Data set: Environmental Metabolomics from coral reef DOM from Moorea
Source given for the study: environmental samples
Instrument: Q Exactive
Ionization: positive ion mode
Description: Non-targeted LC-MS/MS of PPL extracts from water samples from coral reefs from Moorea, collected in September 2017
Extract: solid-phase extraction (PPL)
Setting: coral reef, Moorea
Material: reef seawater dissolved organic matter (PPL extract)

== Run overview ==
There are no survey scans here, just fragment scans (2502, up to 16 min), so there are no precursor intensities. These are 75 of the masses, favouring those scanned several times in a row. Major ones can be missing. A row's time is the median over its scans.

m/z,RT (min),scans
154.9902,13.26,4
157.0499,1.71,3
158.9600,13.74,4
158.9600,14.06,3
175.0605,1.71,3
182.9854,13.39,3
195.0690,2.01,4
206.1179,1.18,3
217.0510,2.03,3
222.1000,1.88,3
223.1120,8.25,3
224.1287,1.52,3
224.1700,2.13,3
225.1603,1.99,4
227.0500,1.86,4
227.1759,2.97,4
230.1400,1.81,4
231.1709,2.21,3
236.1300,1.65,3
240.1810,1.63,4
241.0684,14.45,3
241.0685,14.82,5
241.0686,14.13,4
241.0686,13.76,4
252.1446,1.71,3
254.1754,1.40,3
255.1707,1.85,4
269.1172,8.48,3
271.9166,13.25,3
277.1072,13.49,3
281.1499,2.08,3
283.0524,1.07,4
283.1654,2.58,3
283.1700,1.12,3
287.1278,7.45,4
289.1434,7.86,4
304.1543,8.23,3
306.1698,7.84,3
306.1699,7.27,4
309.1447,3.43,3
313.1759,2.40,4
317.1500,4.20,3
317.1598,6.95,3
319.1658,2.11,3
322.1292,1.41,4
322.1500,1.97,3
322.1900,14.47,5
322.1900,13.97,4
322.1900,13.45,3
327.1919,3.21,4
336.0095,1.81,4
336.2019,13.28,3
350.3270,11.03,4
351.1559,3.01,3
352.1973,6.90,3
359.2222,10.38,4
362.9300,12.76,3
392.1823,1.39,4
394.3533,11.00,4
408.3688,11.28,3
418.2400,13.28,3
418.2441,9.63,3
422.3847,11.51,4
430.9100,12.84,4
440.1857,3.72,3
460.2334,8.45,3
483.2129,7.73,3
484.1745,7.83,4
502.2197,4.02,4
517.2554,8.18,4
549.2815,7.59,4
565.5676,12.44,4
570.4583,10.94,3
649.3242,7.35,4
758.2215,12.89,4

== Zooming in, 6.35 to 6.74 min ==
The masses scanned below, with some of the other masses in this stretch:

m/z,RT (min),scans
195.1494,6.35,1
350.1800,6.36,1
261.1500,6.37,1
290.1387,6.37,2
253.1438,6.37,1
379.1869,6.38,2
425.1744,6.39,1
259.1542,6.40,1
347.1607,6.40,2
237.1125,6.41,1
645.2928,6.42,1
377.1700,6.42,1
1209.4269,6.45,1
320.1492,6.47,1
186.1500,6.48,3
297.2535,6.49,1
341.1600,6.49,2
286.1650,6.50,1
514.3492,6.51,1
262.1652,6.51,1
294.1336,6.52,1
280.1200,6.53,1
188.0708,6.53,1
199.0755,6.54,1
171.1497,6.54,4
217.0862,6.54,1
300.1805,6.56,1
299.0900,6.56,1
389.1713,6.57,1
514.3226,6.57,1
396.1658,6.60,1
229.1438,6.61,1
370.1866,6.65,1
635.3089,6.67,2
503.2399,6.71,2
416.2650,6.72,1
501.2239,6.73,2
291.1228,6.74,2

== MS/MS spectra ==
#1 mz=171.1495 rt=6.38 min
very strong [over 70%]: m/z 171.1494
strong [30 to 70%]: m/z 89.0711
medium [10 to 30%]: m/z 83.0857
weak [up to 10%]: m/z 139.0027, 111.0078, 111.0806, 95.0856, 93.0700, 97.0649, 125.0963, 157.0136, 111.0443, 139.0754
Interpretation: C9H19N2O+; most likely C9H18N2O as [M+H]+. No structure assigned. Confidence 0.88.
Peak assignments:
83.0857 C6H11+ (C3H8N2O lost)
89.0711 C3H9N2O+ (C6H10 lost)
95.0856 C7H11+ (C2H8N2O lost)
111.0806 C7H11O+ (C2H8N2 lost)
171.1494 C9H19N2O+ precursor
Ranked candidates for C9H18N2O [M+H]+:
3-Cyclohexyl-1,1-dimethylurea, CN(C)C(=O)NC1CCCCC1 (0.14)
1-Cyclohexyl-3-ethylurea, CCNC(=O)NC1CCCCC1 (0.05)
something else (0.81)

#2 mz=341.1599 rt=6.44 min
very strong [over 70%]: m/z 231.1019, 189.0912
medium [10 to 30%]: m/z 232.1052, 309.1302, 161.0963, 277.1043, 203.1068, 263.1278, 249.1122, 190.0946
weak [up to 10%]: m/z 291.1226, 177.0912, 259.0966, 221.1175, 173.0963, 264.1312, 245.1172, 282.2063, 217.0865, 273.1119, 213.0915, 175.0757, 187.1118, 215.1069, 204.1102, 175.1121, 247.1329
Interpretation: C17H25O7+; most likely C17H24O7 as [M+H]+. No structure assigned. Confidence 0.93.
Peak assignments:
161.0963 C11H13O+
173.0963 C12H13O+
177.0912 C11H13O2+
189.0912 C12H13O2+
203.1068 C13H15O2+
221.1175 C13H17O3+
231.1019 C14H15O3+
249.1122 C14H17O4+ (C3H8O3 lost)
259.0966 C15H15O4+
263.1278 C15H19O4+ (C2H6O3 lost)
291.1226 C16H19O5+

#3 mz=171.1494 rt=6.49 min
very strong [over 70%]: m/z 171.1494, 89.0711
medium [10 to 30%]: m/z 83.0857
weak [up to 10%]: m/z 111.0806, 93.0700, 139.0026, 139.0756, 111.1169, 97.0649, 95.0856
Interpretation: C9H19N2O+; most likely C9H18N2O as [M+H]+. No structure assigned. Confidence 0.88.
Peak assignments:
83.0857 C6H11+ (C3H8N2O lost)
89.0711 C3H9N2O+ (C6H10 lost)
111.0806 C7H11O+ (C2H8N2 lost)
171.1494 C9H19N2O+ precursor
Ranked candidates for C9H18N2O [M+H]+:
3-Cyclohexyl-1,1-dimethylurea, CN(C)C(=O)NC1CCCCC1 (0.14)
1-Cyclohexyl-3-ethylurea, CCNC(=O)NC1CCCCC1 (0.05)
something else (0.81)

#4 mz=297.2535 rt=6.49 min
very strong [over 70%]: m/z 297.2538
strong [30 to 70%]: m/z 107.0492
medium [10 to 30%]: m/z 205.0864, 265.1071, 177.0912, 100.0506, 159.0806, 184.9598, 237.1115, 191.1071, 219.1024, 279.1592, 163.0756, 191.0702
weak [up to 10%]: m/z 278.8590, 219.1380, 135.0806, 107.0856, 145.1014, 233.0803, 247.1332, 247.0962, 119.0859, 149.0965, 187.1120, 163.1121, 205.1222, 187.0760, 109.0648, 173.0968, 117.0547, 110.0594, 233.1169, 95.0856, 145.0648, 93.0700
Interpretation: By mass alone: 109.0648 C7H9O+, 107.0856 C8H11+, 95.0856 C7H11+, 93.0700 C7H9+.

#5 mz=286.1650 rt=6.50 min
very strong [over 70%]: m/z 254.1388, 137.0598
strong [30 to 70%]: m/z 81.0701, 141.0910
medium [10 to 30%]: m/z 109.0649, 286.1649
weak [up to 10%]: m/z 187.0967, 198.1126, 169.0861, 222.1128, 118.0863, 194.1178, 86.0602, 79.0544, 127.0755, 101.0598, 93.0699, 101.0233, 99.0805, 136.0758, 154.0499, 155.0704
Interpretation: Ion formula C14H24NO5+; adduct and structure open. Confidence 1.00.
Peak assignments:
79.0544 C6H7+
81.0701 C6H9+
86.0602 C4H8NO+
109.0649 C7H9O+
118.0863 C5H12NO2+
127.0755 C7H11O2+
137.0598 C8H9O2+
141.0910 C8H13O2+
169.0861 C9H13O3+
187.0967 C9H15O4+ (C5H9NO lost)
194.1178 C11H16NO2+ (C3H8O3 lost)
198.1126 C10H16NO3+ (C4H8O2 lost)
222.1128 C12H16NO3+
254.1388 C13H20NO4+ (CH4O lost)
286.1649 C14H24NO5+ precursor

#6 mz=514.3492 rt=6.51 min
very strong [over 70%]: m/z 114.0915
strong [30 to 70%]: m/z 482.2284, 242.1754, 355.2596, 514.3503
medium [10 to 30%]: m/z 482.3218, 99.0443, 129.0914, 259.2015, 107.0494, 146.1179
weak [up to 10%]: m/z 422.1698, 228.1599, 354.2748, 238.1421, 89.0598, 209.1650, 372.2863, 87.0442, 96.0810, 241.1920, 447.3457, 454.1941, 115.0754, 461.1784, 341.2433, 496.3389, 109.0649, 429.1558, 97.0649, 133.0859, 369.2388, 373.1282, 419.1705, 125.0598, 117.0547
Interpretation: [M+H]+ of C26H47N3O7, probably COC(=O)CCCCCNC(=O)CCCCCNC(=O)CCCCCNC(=O)CCCCC(=O)OC. Confidence 0.70. Likely class: Fatty Acyls.
Peak assignments:
87.0442 C4H7O2+ (*CCC(=O)OC)
96.0810 C6H10N+
97.0649 C6H9O+
99.0443 C5H7O2+
107.0494 C7H7O+
109.0649 C7H9O+
114.0915 C6H12NO+
115.0754 C6H11O2+ (*CCCCC(=O)OC)
129.0914 C7H13O2+ (*CCCCCC(=O)OC)
146.1179 C7H16NO2+ (*NCCCCCC(=O)OC)
209.1650 C12H21N2O+
228.1599 C12H22NO3+
241.1920 C13H25N2O2+
242.1754 C13H24NO3+ (*CCCCCC(=O)NCCCCCC(=O)OC)
259.2015 C13H27N2O3+ (*NCCCCCC(=O)NCCCCCC(=O)OC)
341.2433 C18H33N2O4+
354.2748 C19H36N3O3+
355.2596 C19H35N2O4+ (*CCCCCC(=O)NCCCCCC(=O)NCCCCCC(=O)OC)
372.2863 C19H38N3O4+ (*NCCCCCC(=O)NCCCCCC(=O)NCCCCCC(=O)OC)
482.3218 C25H44N3O6+ (CH4O lost)
496.3389 C26H46N3O6+ (H2O lost)
514.3503 C26H48N3O7+ precursor
Ranked candidates for C26H47N3O7 [M+H]+:
COC(=O)CCCCCNC(=O)CCCCCNC(=O)CCCCCNC(=O)CCCCC(=O)OC (0.70)
something else (0.30)

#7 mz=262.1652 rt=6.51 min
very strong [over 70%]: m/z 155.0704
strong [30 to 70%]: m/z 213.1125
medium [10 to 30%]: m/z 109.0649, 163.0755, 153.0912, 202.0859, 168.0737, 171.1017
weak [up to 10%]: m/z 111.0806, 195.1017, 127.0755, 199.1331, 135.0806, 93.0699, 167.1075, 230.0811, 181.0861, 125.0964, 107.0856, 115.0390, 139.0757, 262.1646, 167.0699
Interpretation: C12H24NO5+; most likely C12H20O5 as [M+NH4]+. No structure assigned. Much of the strong signal is not assigned to this ion.

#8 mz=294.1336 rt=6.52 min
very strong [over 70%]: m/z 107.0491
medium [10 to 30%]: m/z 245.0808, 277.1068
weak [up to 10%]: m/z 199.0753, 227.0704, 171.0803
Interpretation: C15H20NO5+; most likely C15H16O5 as [M+NH4]+. No structure assigned. Confidence 0.96.
Peak assignments:
107.0491 C7H7O+
199.0753 C13H11O2+
245.0808 C14H13O4+
277.1068 C15H17O5+ (NH3 lost)

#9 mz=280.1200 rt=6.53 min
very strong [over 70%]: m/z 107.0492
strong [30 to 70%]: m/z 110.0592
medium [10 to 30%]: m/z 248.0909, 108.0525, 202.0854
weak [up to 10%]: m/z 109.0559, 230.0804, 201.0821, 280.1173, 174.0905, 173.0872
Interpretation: By mass alone: 107.0492 C7H7O+.

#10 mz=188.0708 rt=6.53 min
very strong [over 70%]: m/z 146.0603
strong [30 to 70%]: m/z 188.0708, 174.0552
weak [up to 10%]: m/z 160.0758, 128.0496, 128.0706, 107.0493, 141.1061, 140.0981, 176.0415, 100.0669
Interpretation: Ion formula C11H10NO2+; adduct and structure open. Confidence 1.00.
Peak assignments:
128.0496 C9H6N+ (C2H4O2 lost)
146.0603 C9H8NO+ (C2H2O lost)
160.0758 C10H10NO+ (CO lost)
174.0552 C10H8NO2+ (CH2 lost)
188.0708 C11H10NO2+ precursor

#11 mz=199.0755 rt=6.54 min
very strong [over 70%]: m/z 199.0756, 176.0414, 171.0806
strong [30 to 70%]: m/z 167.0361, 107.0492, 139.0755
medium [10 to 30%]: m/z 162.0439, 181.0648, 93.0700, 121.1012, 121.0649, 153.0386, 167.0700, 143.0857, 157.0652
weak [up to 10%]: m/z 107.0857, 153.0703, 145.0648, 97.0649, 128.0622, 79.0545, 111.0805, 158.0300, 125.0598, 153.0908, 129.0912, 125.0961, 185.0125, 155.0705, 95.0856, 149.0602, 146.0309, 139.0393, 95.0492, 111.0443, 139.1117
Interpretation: Tentative composition C13H11O2+.

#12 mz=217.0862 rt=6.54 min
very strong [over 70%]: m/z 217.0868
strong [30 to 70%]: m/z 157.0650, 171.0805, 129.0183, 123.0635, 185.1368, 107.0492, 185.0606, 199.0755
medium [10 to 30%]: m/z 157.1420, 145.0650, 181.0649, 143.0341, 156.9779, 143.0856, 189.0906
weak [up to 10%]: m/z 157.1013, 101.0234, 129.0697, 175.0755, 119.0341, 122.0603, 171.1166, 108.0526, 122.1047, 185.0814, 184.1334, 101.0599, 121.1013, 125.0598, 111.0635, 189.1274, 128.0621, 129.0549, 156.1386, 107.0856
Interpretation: Ion formula C13H13O3+; adduct and structure open. Confidence 0.99.
Peak assignments:
101.0234 C4H5O3+
101.0599 C5H9O2+
107.0492 C7H7O+
125.0598 C7H9O2+ (C6H4O lost)
129.0549 C6H9O3+ (C7H4 lost)
129.0697 C10H9+ (C3H4O3 lost)
143.0856 C11H11+ (C2H2O3 lost)
145.0650 C10H9O+ (C3H4O2 lost)
157.0650 C11H9O+ (C2H4O2 lost)
171.0805 C12H11O+ (CH2O2 lost)
175.0755 C11H11O2+ (C2H2O lost)
181.0649 C13H9O+ (2 H2O lost)
185.0606 C12H9O2+ (CH4O lost)
189.0906 C12H13O2+ (CO lost)
199.0755 C13H11O2+ (H2O lost)
217.0868 C13H13O3+ precursor

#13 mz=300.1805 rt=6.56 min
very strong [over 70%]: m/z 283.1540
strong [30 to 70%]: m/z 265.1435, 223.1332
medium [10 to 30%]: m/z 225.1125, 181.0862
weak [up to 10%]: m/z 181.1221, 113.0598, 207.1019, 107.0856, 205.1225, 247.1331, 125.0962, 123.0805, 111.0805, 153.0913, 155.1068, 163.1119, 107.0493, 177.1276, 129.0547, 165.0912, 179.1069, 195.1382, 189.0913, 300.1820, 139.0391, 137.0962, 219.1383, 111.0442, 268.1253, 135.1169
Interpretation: C15H26NO5+; most likely C15H22O5 as [M+NH4]+. No structure assigned. Confidence 0.99.
Peak assignments:
107.0856 C8H11+
111.0805 C7H11O+
113.0598 C6H9O2+
123.0805 C8H11O+
125.0962 C8H13O+
153.0913 C9H13O2+
181.0862 C10H13O3+
181.1221 C11H17O2+
205.1225 C13H17O2+
207.1019 C12H15O3+
223.1332 C13H19O3+ (C2H7NO2 lost)
225.1125 C12H17O4+ (C3H9NO lost)
247.1331 C15H19O3+ (2 H2O + NH3 lost)
265.1435 C15H21O4+ (H2O + NH3 lost)
283.1540 C15H23O5+ (NH3 lost)
300.1820 C15H26NO5+ precursor

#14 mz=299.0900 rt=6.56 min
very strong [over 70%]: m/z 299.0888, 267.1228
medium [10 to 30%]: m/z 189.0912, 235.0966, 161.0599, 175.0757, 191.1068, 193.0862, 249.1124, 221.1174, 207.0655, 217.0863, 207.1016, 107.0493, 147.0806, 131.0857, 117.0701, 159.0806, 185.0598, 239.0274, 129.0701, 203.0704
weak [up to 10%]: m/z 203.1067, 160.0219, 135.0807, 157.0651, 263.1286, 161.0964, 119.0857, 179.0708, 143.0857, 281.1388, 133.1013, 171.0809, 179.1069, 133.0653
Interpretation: Appears at about the same time as scan 8, and together they fit one molecule, C15H16O5, as [M+NH4]+ there and [M+Na]+ here. The ion is then C15H16NaO5+.
Peak assignments:
107.0493 C7H7O+
117.0701 C9H9+
119.0857 C9H11+
129.0701 C10H9+
131.0857 C10H11+
133.0653 C9H9O+
133.1013 C10H13+
135.0807 C9H11O+
143.0857 C11H11+
147.0806 C10H11O+
157.0651 C11H9O+
159.0806 C11H11O+
161.0599 C10H9O2+
161.0964 C11H13O+
171.0809 C12H11O+
175.0757 C11H11O2+
179.0708 C10H11O3+
179.1069 C11H15O2+
185.0598 C12H9O2+
189.0912 C12H13O2+
191.1068 C12H15O2+
193.0862 C11H13O3+
203.0704 C12H11O3+ (C3H5NaO2 lost)
203.1067 C13H15O2+ (C2HNaO3 lost)
207.0655 C11H11O4+ (C4H5NaO lost)
207.1016 C12H15O3+ (C3HNaO2 lost)
217.0863 C13H13O3+ (C2H3NaO2 lost)
235.0966 C13H15O4+ (C2HNaO lost)
299.0888 C15H16NaO5+ precursor

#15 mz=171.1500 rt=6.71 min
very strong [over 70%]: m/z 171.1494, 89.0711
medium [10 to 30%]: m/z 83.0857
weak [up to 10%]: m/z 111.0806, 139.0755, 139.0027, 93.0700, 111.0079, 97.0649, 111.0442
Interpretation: C9H19N2O+; most likely C9H18N2O as [M+H]+. No structure assigned. Confidence 0.88.
Peak assignments:
83.0857 C6H11+ (C3H8N2O lost)
89.0711 C3H9N2O+ (C6H10 lost)
111.0806 C7H11O+ (C2H8N2 lost)
171.1494 C9H19N2O+ precursor
Ranked candidates for C9H18N2O [M+H]+:
3-Cyclohexyl-1,1-dimethylurea, CN(C)C(=O)NC1CCCCC1 (0.14)
1-Cyclohexyl-3-ethylurea, CCNC(=O)NC1CCCCC1 (0.05)
something else (0.81)

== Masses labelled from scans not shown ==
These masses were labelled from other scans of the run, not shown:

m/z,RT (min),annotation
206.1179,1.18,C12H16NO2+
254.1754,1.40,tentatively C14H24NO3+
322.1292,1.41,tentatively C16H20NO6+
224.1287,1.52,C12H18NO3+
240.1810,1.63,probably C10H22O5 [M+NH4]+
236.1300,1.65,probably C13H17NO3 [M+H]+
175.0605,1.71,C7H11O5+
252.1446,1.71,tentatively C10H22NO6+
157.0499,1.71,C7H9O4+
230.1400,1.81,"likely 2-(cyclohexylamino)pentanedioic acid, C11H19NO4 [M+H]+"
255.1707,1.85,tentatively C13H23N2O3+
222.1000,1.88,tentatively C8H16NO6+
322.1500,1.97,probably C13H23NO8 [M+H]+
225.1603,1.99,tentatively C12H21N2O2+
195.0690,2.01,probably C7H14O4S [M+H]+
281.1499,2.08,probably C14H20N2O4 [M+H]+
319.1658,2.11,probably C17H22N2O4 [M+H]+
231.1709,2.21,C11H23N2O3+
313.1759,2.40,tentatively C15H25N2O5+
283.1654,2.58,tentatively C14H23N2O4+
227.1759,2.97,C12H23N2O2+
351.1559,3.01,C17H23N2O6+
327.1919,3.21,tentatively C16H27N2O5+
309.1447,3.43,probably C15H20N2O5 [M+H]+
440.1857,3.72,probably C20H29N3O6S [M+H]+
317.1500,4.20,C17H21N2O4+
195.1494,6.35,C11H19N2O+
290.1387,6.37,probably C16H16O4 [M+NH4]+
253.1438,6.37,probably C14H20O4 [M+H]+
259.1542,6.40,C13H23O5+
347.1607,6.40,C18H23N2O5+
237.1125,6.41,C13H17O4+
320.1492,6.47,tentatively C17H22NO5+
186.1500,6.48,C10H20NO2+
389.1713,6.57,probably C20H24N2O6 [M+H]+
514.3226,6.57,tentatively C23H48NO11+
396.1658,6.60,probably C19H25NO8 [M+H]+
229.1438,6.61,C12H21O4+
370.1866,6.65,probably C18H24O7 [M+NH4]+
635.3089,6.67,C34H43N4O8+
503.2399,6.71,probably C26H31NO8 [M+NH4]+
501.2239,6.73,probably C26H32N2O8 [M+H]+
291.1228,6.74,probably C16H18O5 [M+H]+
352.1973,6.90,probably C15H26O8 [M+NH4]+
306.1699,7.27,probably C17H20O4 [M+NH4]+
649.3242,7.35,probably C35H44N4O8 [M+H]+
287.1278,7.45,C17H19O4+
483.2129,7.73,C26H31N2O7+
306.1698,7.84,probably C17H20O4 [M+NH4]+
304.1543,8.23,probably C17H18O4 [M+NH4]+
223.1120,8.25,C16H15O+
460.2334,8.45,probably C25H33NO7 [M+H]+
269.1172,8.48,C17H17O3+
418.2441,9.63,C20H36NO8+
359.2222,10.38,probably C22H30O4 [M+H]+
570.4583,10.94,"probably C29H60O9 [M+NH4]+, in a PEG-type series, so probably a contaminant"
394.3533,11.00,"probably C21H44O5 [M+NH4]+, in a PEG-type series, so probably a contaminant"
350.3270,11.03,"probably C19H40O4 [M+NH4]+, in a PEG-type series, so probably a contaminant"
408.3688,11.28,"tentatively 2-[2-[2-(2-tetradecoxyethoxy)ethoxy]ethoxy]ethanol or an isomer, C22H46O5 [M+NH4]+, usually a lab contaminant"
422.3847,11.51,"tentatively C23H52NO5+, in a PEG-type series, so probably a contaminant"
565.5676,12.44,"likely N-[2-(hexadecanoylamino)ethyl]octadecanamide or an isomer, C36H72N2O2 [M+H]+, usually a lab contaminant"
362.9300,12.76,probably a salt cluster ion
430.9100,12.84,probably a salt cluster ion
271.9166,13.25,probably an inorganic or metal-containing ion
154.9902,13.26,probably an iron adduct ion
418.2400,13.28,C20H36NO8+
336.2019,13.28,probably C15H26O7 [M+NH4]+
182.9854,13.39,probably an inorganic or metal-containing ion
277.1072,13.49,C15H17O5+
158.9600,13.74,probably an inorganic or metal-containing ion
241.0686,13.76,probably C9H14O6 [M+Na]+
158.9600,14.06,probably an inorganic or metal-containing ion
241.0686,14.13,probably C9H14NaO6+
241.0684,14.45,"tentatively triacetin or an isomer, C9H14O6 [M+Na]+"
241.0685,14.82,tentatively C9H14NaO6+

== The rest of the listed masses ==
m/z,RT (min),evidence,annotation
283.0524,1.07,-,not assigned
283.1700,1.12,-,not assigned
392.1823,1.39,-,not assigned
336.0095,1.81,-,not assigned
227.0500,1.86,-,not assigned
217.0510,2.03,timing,probably [M+Na]+ of the molecule that gives 195.0690 (C7H14O4S)
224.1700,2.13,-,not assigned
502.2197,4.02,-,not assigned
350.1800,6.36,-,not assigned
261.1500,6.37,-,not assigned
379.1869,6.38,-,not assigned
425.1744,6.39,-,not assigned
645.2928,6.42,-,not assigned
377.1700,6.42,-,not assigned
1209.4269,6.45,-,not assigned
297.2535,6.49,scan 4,not assigned
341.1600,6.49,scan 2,probably C17H24O7 [M+H]+
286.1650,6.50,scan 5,C14H24NO5+
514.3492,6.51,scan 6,"likely COC(=O)CCCCCNC(=O)CCCCCNC(=O)CCCCCNC(=O)CCCCC(=O)OC, C26H47N3O7 [M+H]+, usually a lab contaminant"
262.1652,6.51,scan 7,probably C12H20O5 [M+NH4]+ (the spectrum may be mixed)
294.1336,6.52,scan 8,probably C15H16O5 [M+NH4]+
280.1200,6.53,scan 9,not assigned
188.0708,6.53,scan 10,C11H10NO2+
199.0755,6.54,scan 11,tentatively C13H11O2+
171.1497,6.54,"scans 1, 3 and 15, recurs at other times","probably C9H18N2O [M+H]+ (perhaps background, or a peak's tail)"
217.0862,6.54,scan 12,C13H13O3+
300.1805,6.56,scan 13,probably C15H22O5 [M+NH4]+
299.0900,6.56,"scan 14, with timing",probably [M+Na]+ of the molecule that gives 294.1336 (C15H16O5)
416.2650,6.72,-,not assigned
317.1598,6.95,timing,probably [M+H-H2O]+ of the molecule that gives 352.1973 (C15H26O8)
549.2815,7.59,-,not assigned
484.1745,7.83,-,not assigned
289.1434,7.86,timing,probably [M+H]+ of the molecule that gives 306.1698 (C17H20O4)
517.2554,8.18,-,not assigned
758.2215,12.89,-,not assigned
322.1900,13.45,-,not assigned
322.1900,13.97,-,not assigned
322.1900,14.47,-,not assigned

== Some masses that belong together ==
- At 2.01 min, 2 masses probably come from one molecule, C7H14O4S: 195.0690 [M+H]+ and 217.0510 [M+Na]+.
- At 6.52 min, 2 masses probably come from one molecule, C15H16O5: 294.1336 [M+NH4]+ and 299.0900 [M+Na]+.
- At 6.90 min, 2 masses probably come from one molecule, C15H26O8: 352.1973 [M+NH4]+ and 317.1598 [M+H-H2O]+.
- At 7.84 min, 2 masses probably come from one molecule, C17H20O4: 306.1698 [M+NH4]+ and 289.1434 [M+H]+.